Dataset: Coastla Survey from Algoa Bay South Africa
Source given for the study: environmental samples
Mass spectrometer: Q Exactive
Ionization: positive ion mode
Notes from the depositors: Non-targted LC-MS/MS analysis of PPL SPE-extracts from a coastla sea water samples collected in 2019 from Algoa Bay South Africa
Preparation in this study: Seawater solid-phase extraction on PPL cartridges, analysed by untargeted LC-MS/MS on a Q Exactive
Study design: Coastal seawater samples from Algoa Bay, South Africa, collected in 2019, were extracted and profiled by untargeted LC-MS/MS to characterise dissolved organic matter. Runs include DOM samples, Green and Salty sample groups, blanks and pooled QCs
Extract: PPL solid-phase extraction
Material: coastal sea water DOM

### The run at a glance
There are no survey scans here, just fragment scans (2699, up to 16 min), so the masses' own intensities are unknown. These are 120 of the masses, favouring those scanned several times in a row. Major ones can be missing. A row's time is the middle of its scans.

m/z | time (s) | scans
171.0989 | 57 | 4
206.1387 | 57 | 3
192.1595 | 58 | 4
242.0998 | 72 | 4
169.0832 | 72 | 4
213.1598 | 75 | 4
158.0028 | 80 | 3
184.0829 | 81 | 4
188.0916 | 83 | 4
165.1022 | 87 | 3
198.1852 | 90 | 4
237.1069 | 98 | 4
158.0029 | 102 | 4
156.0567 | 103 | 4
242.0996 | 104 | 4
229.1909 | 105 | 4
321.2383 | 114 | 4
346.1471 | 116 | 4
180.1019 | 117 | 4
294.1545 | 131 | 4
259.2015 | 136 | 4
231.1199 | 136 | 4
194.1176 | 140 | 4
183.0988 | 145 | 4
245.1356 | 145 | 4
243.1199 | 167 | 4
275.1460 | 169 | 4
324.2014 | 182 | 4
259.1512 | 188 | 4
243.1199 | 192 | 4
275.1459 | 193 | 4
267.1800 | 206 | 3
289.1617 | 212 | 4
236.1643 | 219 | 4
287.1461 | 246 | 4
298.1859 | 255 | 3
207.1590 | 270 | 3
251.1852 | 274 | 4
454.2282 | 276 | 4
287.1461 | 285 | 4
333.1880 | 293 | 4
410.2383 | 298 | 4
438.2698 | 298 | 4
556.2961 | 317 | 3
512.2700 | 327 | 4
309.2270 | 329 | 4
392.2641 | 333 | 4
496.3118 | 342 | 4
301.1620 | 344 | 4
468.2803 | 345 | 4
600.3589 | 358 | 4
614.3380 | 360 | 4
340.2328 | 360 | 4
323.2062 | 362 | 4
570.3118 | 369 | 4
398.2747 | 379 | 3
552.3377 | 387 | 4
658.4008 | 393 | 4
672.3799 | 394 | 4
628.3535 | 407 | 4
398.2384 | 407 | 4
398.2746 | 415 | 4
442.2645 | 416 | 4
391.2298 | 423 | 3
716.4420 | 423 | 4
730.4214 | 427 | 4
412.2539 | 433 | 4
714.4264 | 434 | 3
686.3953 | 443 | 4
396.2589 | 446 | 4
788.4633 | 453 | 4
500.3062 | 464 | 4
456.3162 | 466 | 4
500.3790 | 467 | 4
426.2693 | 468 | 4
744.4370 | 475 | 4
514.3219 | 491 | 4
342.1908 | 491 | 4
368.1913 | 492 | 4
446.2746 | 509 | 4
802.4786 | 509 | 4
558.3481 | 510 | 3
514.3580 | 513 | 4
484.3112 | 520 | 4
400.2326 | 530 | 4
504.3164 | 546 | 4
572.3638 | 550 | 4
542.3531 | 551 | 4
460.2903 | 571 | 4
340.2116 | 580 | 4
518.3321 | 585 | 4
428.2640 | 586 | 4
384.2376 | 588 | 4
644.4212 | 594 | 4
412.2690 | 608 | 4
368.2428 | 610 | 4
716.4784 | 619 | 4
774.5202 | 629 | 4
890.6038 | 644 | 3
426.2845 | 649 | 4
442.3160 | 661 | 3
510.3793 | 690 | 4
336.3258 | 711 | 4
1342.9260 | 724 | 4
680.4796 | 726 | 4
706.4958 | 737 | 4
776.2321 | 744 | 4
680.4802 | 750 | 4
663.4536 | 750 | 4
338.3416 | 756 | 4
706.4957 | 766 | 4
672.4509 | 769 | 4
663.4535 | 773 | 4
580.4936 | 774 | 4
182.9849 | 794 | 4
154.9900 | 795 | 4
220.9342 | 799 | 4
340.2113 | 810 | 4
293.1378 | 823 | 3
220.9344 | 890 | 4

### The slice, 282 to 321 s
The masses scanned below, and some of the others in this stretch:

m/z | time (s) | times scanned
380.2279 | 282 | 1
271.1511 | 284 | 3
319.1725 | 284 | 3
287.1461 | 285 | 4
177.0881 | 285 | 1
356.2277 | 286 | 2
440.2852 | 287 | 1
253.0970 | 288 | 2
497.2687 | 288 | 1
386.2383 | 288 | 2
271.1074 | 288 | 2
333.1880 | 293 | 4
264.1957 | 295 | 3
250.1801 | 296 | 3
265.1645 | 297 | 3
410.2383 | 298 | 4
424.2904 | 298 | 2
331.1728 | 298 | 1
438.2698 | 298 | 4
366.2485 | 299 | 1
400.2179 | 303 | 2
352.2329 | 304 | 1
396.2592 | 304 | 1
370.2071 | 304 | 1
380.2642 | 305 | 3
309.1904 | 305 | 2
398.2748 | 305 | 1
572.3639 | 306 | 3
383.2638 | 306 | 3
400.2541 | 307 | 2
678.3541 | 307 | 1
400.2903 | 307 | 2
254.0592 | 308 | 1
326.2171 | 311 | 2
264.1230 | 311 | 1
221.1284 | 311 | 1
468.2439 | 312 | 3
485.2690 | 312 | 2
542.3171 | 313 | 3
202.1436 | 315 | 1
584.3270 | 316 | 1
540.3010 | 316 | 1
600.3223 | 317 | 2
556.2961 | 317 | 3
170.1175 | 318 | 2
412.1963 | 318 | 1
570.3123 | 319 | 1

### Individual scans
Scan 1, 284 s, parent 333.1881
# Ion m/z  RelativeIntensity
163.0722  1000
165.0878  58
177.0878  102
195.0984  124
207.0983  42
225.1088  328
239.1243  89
Likely formula C12H24N6O5 ([M+H]+, ion C12H25N6O5+). (p = 0.98).
Annotated peaks: m/z 195.0984 C6H15N2O5+; m/z 207.0983 C7H15N2O5+
Structure candidates for C12H24N6O5 [M+H]+, most likely first: COCN(COC)c1nc(NCO)nc(N(COC)COC)n1, p=0.47; COCNc1nc(N(CO)COC)nc(N(COC)COC)n1, p=0.30; none of these, p=0.23

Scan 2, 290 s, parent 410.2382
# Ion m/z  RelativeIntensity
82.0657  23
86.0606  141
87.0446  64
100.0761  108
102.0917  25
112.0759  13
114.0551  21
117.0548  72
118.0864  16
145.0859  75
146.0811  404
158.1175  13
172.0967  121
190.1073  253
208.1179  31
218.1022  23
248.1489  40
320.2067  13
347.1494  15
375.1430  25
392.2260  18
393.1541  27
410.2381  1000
Precursor ion composition C18H36NO9+; no structure assigned.
Annotated peaks: m/z 82.0657 C5H8N+; m/z 86.0606 C4H8NO+; m/z 87.0446 C4H7O2+; m/z 100.0761 C5H10NO+; m/z 102.0917 C5H12NO+; m/z 114.0551 C5H8NO2+; m/z 117.0548 C5H9O3+; m/z 145.0859 C7H13O3+; m/z 146.0811 C6H12NO3+; m/z 172.0967 C8H14NO3+; m/z 190.1073 C8H16NO4+; m/z 208.1179 C8H18NO5+; m/z 218.1022 C9H16NO5+; m/z 248.1489 C11H22NO5+; m/z 410.2381 C18H36NO9+ precursor

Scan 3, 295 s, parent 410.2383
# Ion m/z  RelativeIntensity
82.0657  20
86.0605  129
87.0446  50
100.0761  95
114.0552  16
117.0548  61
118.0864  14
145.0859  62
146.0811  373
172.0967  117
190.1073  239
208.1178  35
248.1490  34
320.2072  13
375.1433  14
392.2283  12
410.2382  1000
Precursor ion composition C18H36NO9+; no structure assigned.
Annotated peaks: m/z 82.0657 C5H8N+; m/z 86.0605 C4H8NO+; m/z 87.0446 C4H7O2+; m/z 100.0761 C5H10NO+; m/z 114.0552 C5H8NO2+; m/z 117.0548 C5H9O3+; m/z 145.0859 C7H13O3+; m/z 146.0811 C6H12NO3+; m/z 172.0967 C8H14NO3+; m/z 190.1073 C8H16NO4+; m/z 208.1178 C8H18NO5+; m/z 248.1490 C11H22NO5+; m/z 410.2382 C18H36NO9+ precursor

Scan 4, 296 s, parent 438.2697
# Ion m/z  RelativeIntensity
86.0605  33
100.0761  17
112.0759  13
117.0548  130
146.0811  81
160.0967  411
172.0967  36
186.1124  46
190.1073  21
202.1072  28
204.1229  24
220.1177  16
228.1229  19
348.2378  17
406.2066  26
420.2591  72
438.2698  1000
Precursor ion composition C20H40NO9+; no structure assigned.
Annotated peaks: m/z 86.0605 C4H8NO+; m/z 100.0761 C5H10NO+; m/z 117.0548 C5H9O3+; m/z 146.0811 C6H12NO3+; m/z 160.0967 C7H14NO3+; m/z 172.0967 C8H14NO3+; m/z 186.1124 C9H16NO3+; m/z 190.1073 C8H16NO4+; m/z 202.1072 C9H16NO4+; m/z 204.1229 C9H18NO4+; m/z 228.1229 C11H18NO4+; m/z 348.2378 C17H34NO6+ (loss of C3H6O3); m/z 420.2591 C20H38NO8+ (loss of H2O); m/z 438.2698 C20H40NO9+ precursor

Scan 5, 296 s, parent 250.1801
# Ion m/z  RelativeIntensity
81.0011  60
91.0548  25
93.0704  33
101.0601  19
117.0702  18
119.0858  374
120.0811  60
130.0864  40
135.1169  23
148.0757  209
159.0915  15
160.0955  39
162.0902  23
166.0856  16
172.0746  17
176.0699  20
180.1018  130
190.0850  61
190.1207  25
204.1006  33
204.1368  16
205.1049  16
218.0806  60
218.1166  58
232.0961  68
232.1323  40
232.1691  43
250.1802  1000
Likely formula C15H23NO2 ([M+H]+, ion C15H24NO2+). (p = 0.98).
Annotated peaks: m/z 91.0548 C7H7+; m/z 93.0704 C7H9+; m/z 101.0601 C5H9O2+; m/z 117.0702 C9H9+; m/z 119.0858 C9H11+; m/z 120.0811 C8H10N+; m/z 130.0864 C6H12NO2+; m/z 135.1169 C10H15+; m/z 148.0757 C9H10NO+; m/z 166.0856 C9H12NO2+ (loss of C6H12); m/z 180.1018 C10H14NO2+ (loss of C5H10); m/z 232.1691 C15H22NO+ (loss of H2O); m/z 250.1802 C15H24NO2+ precursor

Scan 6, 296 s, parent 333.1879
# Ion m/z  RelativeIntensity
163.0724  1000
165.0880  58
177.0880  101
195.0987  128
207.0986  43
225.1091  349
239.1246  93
Likely formula C12H24N6O5 ([M+H]+, ion C12H25N6O5+). (p = 0.98).
Annotated peaks: m/z 195.0987 C6H15N2O5+; m/z 207.0986 C7H15N2O5+; m/z 239.1246 C9H15N6O2+
Structure candidates for C12H24N6O5 [M+H]+, most likely first: COCN(COC)c1nc(NCO)nc(N(COC)COC)n1, p=0.47; COCNc1nc(N(CO)COC)nc(N(COC)COC)n1, p=0.30; none of these, p=0.23

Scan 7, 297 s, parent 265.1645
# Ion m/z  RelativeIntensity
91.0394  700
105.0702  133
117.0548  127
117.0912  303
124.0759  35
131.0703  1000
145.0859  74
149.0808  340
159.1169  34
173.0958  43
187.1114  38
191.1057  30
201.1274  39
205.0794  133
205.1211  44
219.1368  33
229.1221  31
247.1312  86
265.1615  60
Likely formula C12H24O6 ([M+H]+, ion C12H25O6+). (p = 0.97).
Annotated peaks: m/z 91.0394 C3H7O3+; m/z 105.0702 C8H9+; m/z 117.0548 C5H9O3+; m/z 117.0912 C6H13O2+; m/z 131.0703 C6H11O3+; m/z 145.0859 C7H13O3+; m/z 149.0808 C6H13O4+

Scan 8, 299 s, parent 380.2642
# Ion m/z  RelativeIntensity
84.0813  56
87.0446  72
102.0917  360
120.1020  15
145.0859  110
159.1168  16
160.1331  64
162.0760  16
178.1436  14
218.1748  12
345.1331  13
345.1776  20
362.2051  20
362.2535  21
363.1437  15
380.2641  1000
Ion formula probably C18H38NO7+. (p = 0.77).
Annotated peaks: m/z 84.0813 C5H10N+; m/z 87.0446 C4H7O2+; m/z 102.0917 C5H12NO+; m/z 120.1020 C5H14NO2+; m/z 145.0859 C7H13O3+; m/z 159.1168 C12H15+; m/z 160.1331 C8H18NO2+; m/z 162.0760 C6H12NO4+; m/z 362.2535 C18H36NO6+ (loss of H2O); m/z 380.2641 C18H38NO7+ precursor

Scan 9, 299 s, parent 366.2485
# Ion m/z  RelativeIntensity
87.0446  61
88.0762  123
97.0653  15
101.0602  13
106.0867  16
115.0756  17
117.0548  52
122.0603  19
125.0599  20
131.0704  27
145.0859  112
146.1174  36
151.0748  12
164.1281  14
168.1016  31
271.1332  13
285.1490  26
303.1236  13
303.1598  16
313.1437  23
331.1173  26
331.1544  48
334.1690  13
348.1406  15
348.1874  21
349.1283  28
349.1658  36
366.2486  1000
Ion formula probably C17H36NO7+. The call may need more than this one scan. (p = 0.59).
Annotated peaks: m/z 87.0446 C4H7O2+; m/z 97.0653 C6H9O+; m/z 101.0602 C5H9O2+; m/z 115.0756 C6H11O2+; m/z 117.0548 C5H9O3+; m/z 125.0599 C7H9O2+; m/z 131.0704 C6H11O3+; m/z 145.0859 C7H13O3+; m/z 151.0748 C9H11O2+; m/z 164.1281 C7H18NO3+; m/z 168.1016 C9H14NO2+; m/z 366.2486 C17H36NO7+ precursor

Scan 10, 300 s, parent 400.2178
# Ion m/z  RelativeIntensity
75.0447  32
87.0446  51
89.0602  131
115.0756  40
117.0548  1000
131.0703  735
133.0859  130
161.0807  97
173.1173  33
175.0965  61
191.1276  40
Likely formula C16H30O10 ([M+NH4]+, ion C16H34NO10+). (p = 0.72).
Annotated peaks: m/z 87.0446 C4H7O2+; m/z 89.0602 C4H9O2+; m/z 115.0756 C6H11O2+; m/z 117.0548 C5H9O3+; m/z 131.0703 C6H11O3+; m/z 133.0859 C6H13O3+; m/z 161.0807 C7H13O4+; m/z 175.0965 C8H15O4+

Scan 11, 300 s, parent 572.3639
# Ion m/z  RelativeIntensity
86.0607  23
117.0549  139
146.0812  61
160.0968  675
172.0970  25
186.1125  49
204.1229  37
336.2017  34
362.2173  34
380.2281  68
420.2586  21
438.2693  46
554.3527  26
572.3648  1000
The ion is best explained as C26H54NO12+.
Annotated peaks: m/z 117.0549 C5H9O3+; m/z 146.0812 C6H12NO3+; m/z 160.0968 C7H14NO3+; m/z 186.1125 C9H16NO3+; m/z 204.1229 C9H18NO4+; m/z 336.2017 C15H30NO7+; m/z 380.2281 C17H34NO8+; m/z 438.2693 C20H40NO9+; m/z 572.3648 C26H54NO12+ precursor

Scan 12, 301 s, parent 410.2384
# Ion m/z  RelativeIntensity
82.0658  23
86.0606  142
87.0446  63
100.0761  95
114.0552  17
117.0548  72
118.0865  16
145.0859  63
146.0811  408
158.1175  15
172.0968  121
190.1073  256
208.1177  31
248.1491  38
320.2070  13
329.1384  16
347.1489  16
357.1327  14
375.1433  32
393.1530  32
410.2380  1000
Formula only (level 4): ion C18H36NO9+; adduct uncertain.
Annotated peaks: m/z 82.0658 C5H8N+; m/z 86.0606 C4H8NO+; m/z 87.0446 C4H7O2+; m/z 100.0761 C5H10NO+; m/z 114.0552 C5H8NO2+; m/z 117.0548 C5H9O3+; m/z 145.0859 C7H13O3+; m/z 146.0811 C6H12NO3+; m/z 172.0968 C8H14NO3+; m/z 190.1073 C8H16NO4+; m/z 208.1177 C8H18NO5+; m/z 248.1491 C11H22NO5+; m/z 410.2380 C18H36NO9+ precursor

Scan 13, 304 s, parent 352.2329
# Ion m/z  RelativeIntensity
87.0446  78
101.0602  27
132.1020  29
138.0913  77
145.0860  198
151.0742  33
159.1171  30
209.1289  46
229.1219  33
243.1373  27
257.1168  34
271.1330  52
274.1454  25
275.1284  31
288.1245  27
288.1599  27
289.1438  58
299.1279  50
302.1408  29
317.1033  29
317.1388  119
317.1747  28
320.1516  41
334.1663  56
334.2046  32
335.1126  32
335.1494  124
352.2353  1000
Ion formula probably C16H34NO7+. Another ion of the same compound would help confirm this.

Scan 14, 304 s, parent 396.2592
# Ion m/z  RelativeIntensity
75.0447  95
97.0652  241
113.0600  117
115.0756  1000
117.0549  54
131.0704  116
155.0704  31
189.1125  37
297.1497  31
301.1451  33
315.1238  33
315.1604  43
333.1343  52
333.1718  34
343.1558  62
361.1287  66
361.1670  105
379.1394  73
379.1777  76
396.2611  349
Likely formula C18H34O8 ([M+NH4]+, ion C18H38NO8+). (p = 0.84).
Annotated peaks: m/z 75.0447 C3H7O2+; m/z 97.0652 C6H9O+; m/z 113.0600 C6H9O2+; m/z 115.0756 C6H11O2+; m/z 117.0549 C5H9O3+; m/z 131.0704 C6H11O3+; m/z 396.2611 C18H38NO8+ precursor

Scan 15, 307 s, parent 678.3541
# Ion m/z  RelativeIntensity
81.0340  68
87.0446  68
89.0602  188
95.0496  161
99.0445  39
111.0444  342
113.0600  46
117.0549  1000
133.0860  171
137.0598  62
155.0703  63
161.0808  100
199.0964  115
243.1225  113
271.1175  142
Tentative formulas, best first: C28H56NO17+ 0.68. The first would be C28H52O17 as [M+NH4]+. Assuming C28H56NO17+: fragment formulas: 271.1175 C13H19O6+, 243.1225 C12H19O5+, 199.0964 C10H15O4+, 161.0808 C7H13O4+, 155.0703 C8H11O3+, 137.0598 C8H9O2+, 133.0860 C6H13O3+, 117.0549 C5H9O3+, 113.0600 C6H9O2+, 111.0444 C6H7O2+, 95.0496 C6H7O+, 89.0602 C4H9O2+, 87.0446 C4H7O2+, 81.0340 C5H5O+. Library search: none.

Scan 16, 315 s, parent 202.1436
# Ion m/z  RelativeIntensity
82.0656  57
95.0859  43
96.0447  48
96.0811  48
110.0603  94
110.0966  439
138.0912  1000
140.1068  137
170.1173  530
Likely formula C10H19NO3 ([M+H]+, ion C10H20NO3+). (p = 0.98).
Annotated peaks: m/z 82.0656 C5H8N+; m/z 95.0859 C7H11+; m/z 96.0447 C5H6NO+; m/z 96.0811 C6H10N+; m/z 110.0603 C6H8NO+; m/z 110.0966 C7H12N+ (loss of C3H8O3); m/z 138.0912 C8H12NO+; m/z 140.1068 C8H14NO+ (loss of C2H6O2); m/z 170.1173 C9H16NO2+ (loss of CH4O)

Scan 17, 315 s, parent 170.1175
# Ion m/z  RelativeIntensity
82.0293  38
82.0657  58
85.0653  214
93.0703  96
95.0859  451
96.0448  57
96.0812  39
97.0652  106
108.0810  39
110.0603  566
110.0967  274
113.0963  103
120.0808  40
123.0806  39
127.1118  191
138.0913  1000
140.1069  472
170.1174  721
Composition C9H16NO2+; not identified further. (p = 1.00).
Annotated peaks: m/z 82.0657 C5H8N+ (loss of C4H8O2); m/z 85.0653 C5H9O+ (loss of C4H7NO); m/z 93.0703 C7H9+ (loss of C2H7NO2); m/z 95.0859 C7H11+ (loss of C2H5NO2); m/z 96.0448 C5H6NO+ (loss of C4H10O); m/z 97.0652 C6H9O+ (loss of C3H7NO); m/z 110.0603 C6H8NO+ (loss of C3H8O); m/z 110.0967 C7H12N+ (loss of C2H4O2); m/z 113.0963 C7H13O+ (loss of C2H3NO); m/z 127.1118 C8H15O+ (loss of HNCO); m/z 138.0913 C8H12NO+ (loss of CH4O); m/z 140.1069 C8H14NO+ (loss of CH2O); m/z 170.1174 C9H16NO2+ precursor

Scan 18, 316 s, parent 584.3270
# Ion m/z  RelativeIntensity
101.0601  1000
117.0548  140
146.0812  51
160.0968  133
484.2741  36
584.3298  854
By mass alone: 160.0968 C7H14NO3+, 146.0812 C6H12NO3+, 117.0548 C5H9O3+, 101.0601 C5H9O2+. No formula scored well. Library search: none.

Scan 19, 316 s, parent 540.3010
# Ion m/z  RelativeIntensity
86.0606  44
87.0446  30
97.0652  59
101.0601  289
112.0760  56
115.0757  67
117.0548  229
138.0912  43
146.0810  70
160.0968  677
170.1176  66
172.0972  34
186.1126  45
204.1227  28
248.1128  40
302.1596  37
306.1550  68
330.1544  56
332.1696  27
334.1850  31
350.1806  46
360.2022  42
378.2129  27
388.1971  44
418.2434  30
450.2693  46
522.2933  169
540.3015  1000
Formula only (level 4): ion C24H46NO12+; adduct uncertain.
Annotated peaks: m/z 86.0606 C4H8NO+; m/z 87.0446 C4H7O2+; m/z 97.0652 C6H9O+; m/z 101.0601 C5H9O2+; m/z 112.0760 C6H10NO+; m/z 115.0757 C6H11O2+; m/z 117.0548 C5H9O3+; m/z 138.0912 C8H12NO+; m/z 146.0810 C6H12NO3+; m/z 160.0968 C7H14NO3+; m/z 170.1176 C9H16NO2+; m/z 172.0972 C8H14NO3+; m/z 186.1126 C9H16NO3+; m/z 204.1227 C9H18NO4+; m/z 248.1128 C10H18NO6+; m/z 302.1596 C14H24NO6+; m/z 306.1550 C13H24NO7+; m/z 350.1806 C15H28NO8+; m/z 360.2022 C17H30NO7+; m/z 418.2434 C20H36NO8+; m/z 450.2693 C21H40NO9+ (loss of C3H6O3); m/z 522.2933 C24H44NO11+ (loss of H2O); m/z 540.3015 C24H46NO12+ precursor

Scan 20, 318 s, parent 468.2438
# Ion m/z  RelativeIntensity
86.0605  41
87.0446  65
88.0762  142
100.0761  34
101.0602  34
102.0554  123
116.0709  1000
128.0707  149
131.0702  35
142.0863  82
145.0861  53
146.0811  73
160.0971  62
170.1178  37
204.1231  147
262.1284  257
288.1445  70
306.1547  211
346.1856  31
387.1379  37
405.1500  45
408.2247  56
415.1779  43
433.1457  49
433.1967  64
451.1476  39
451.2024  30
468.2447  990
Ion formula probably C20H38NO11+. (p = 0.75).
Annotated peaks: m/z 86.0605 C4H8NO+; m/z 87.0446 C4H7O2+; m/z 88.0762 C4H10NO+; m/z 102.0554 C4H8NO2+; m/z 116.0709 C5H10NO2+; m/z 128.0707 C6H10NO2+; m/z 142.0863 C7H12NO2+; m/z 145.0861 C7H13O3+; m/z 146.0811 C6H12NO3+; m/z 160.0971 C7H14NO3+; m/z 204.1231 C9H18NO4+; m/z 262.1284 C11H20NO6+; m/z 288.1445 C13H22NO6+; m/z 306.1547 C13H24NO7+; m/z 408.2247 C18H34NO9+ (loss of C2H4O2); m/z 468.2447 C20H38NO11+ precursor

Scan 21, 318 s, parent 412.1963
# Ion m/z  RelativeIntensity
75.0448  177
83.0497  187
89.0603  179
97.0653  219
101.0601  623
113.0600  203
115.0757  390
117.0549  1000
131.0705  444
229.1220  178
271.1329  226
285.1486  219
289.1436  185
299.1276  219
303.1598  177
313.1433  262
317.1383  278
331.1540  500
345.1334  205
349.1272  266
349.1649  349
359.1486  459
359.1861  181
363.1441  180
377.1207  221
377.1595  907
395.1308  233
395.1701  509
Likely formula C20H26O8 ([M+NH4]+, ion C20H30NO8+). (p = 0.94).
Annotated peaks: m/z 75.0448 C3H7O2+; m/z 83.0497 C5H7O+; m/z 89.0603 C4H9O2+; m/z 97.0653 C6H9O+; m/z 101.0601 C5H9O2+; m/z 113.0600 C6H9O2+; m/z 115.0757 C6H11O2+; m/z 117.0549 C5H9O3+; m/z 131.0705 C6H11O3+; m/z 229.1220 C15H17O2+; m/z 271.1329 C17H19O3+; m/z 285.1486 C18H21O3+; m/z 289.1436 C17H21O4+; m/z 299.1276 C18H19O4+; m/z 303.1598 C18H23O4+; m/z 313.1433 C19H21O4+; m/z 317.1383 C18H21O5+; m/z 331.1540 C19H23O5+; m/z 345.1334 C19H21O6+; m/z 349.1649 C19H25O6+ (loss of CH5NO2); m/z 359.1486 C20H23O6+ (loss of 2 H2O + NH3); m/z 363.1441 C19H23O7+; m/z 377.1595 C20H25O7+ (loss of H2O + NH3); m/z 395.1701 C20H27O8+ (loss of NH3)

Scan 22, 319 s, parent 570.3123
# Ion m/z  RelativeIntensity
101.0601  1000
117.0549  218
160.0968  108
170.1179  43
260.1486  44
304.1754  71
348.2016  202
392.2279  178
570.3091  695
By mass alone: 160.0968 C7H14NO3+, 117.0549 C5H9O3+, 101.0601 C5H9O2+. No formula scored well. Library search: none.

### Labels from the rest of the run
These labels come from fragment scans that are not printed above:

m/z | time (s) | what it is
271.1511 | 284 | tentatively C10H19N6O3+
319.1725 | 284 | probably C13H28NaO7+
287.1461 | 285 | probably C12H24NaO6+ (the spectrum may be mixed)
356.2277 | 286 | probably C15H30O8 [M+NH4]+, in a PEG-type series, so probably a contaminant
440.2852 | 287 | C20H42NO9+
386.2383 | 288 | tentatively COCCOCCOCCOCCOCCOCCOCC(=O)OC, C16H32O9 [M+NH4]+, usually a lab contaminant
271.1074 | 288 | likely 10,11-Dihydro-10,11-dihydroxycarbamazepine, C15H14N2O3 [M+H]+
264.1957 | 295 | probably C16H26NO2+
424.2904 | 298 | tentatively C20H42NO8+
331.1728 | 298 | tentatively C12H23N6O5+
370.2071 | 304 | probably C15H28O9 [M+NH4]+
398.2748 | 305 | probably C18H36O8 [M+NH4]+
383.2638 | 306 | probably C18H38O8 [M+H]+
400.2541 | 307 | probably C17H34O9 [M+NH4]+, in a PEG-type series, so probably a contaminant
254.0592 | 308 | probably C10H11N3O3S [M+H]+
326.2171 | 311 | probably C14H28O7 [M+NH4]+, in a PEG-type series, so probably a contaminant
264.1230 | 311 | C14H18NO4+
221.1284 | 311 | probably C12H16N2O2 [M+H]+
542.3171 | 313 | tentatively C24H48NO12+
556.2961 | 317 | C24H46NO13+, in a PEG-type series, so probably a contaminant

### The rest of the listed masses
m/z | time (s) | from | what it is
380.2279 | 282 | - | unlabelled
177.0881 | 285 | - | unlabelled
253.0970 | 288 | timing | probably [M+H-H2O]+ of the molecule that gives 271.1074 (likely 10,11-Dihydro-10,11-dihydroxycarbamazepine)
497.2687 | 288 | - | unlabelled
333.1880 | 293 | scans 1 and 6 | probably C12H24N6O5 [M+H]+
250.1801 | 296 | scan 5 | probably C15H23NO2 [M+H]+
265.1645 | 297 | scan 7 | probably C12H24O6 [M+H]+
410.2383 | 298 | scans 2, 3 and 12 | C18H36NO9+
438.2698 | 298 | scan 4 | C20H40NO9+
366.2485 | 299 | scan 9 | tentatively C17H36NO7+
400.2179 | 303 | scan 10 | probably C16H30O10 [M+NH4]+
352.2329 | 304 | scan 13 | tentatively C16H34NO7+
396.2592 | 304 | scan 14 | probably C18H34O8 [M+NH4]+
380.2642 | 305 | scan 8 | tentatively C18H38NO7+
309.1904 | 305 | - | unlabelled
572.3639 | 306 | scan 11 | C26H54NO12+
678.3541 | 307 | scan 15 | unlabelled
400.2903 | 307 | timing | probably [M+NH4]+ of the molecule that gives 383.2638 (C18H38O8)
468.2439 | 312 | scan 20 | tentatively C20H38NO11+, in a PEG-type series, so probably a contaminant
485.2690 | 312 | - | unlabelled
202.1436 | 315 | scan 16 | probably C10H19NO3 [M+H]+
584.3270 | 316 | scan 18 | unlabelled
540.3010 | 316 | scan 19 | C24H46NO12+
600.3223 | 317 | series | probably a PEG-type polymer or detergent, in a series with steps of C2H4O
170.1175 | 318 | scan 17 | C9H16NO2+
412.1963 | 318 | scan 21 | probably C20H26O8 [M+NH4]+
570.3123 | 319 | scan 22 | unlabelled

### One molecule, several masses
- At 288 s, 2 masses probably come from one molecule, likely 10,11-Dihydro-10,11-dihydroxycarbamazepine (C15H14N2O3): 271.1074 [M+H]+ and 253.0970 [M+H-H2O]+.
- At 306 s, 2 masses probably come from one molecule, C18H38O8: 383.2638 [M+H]+ and 400.2903 [M+NH4]+.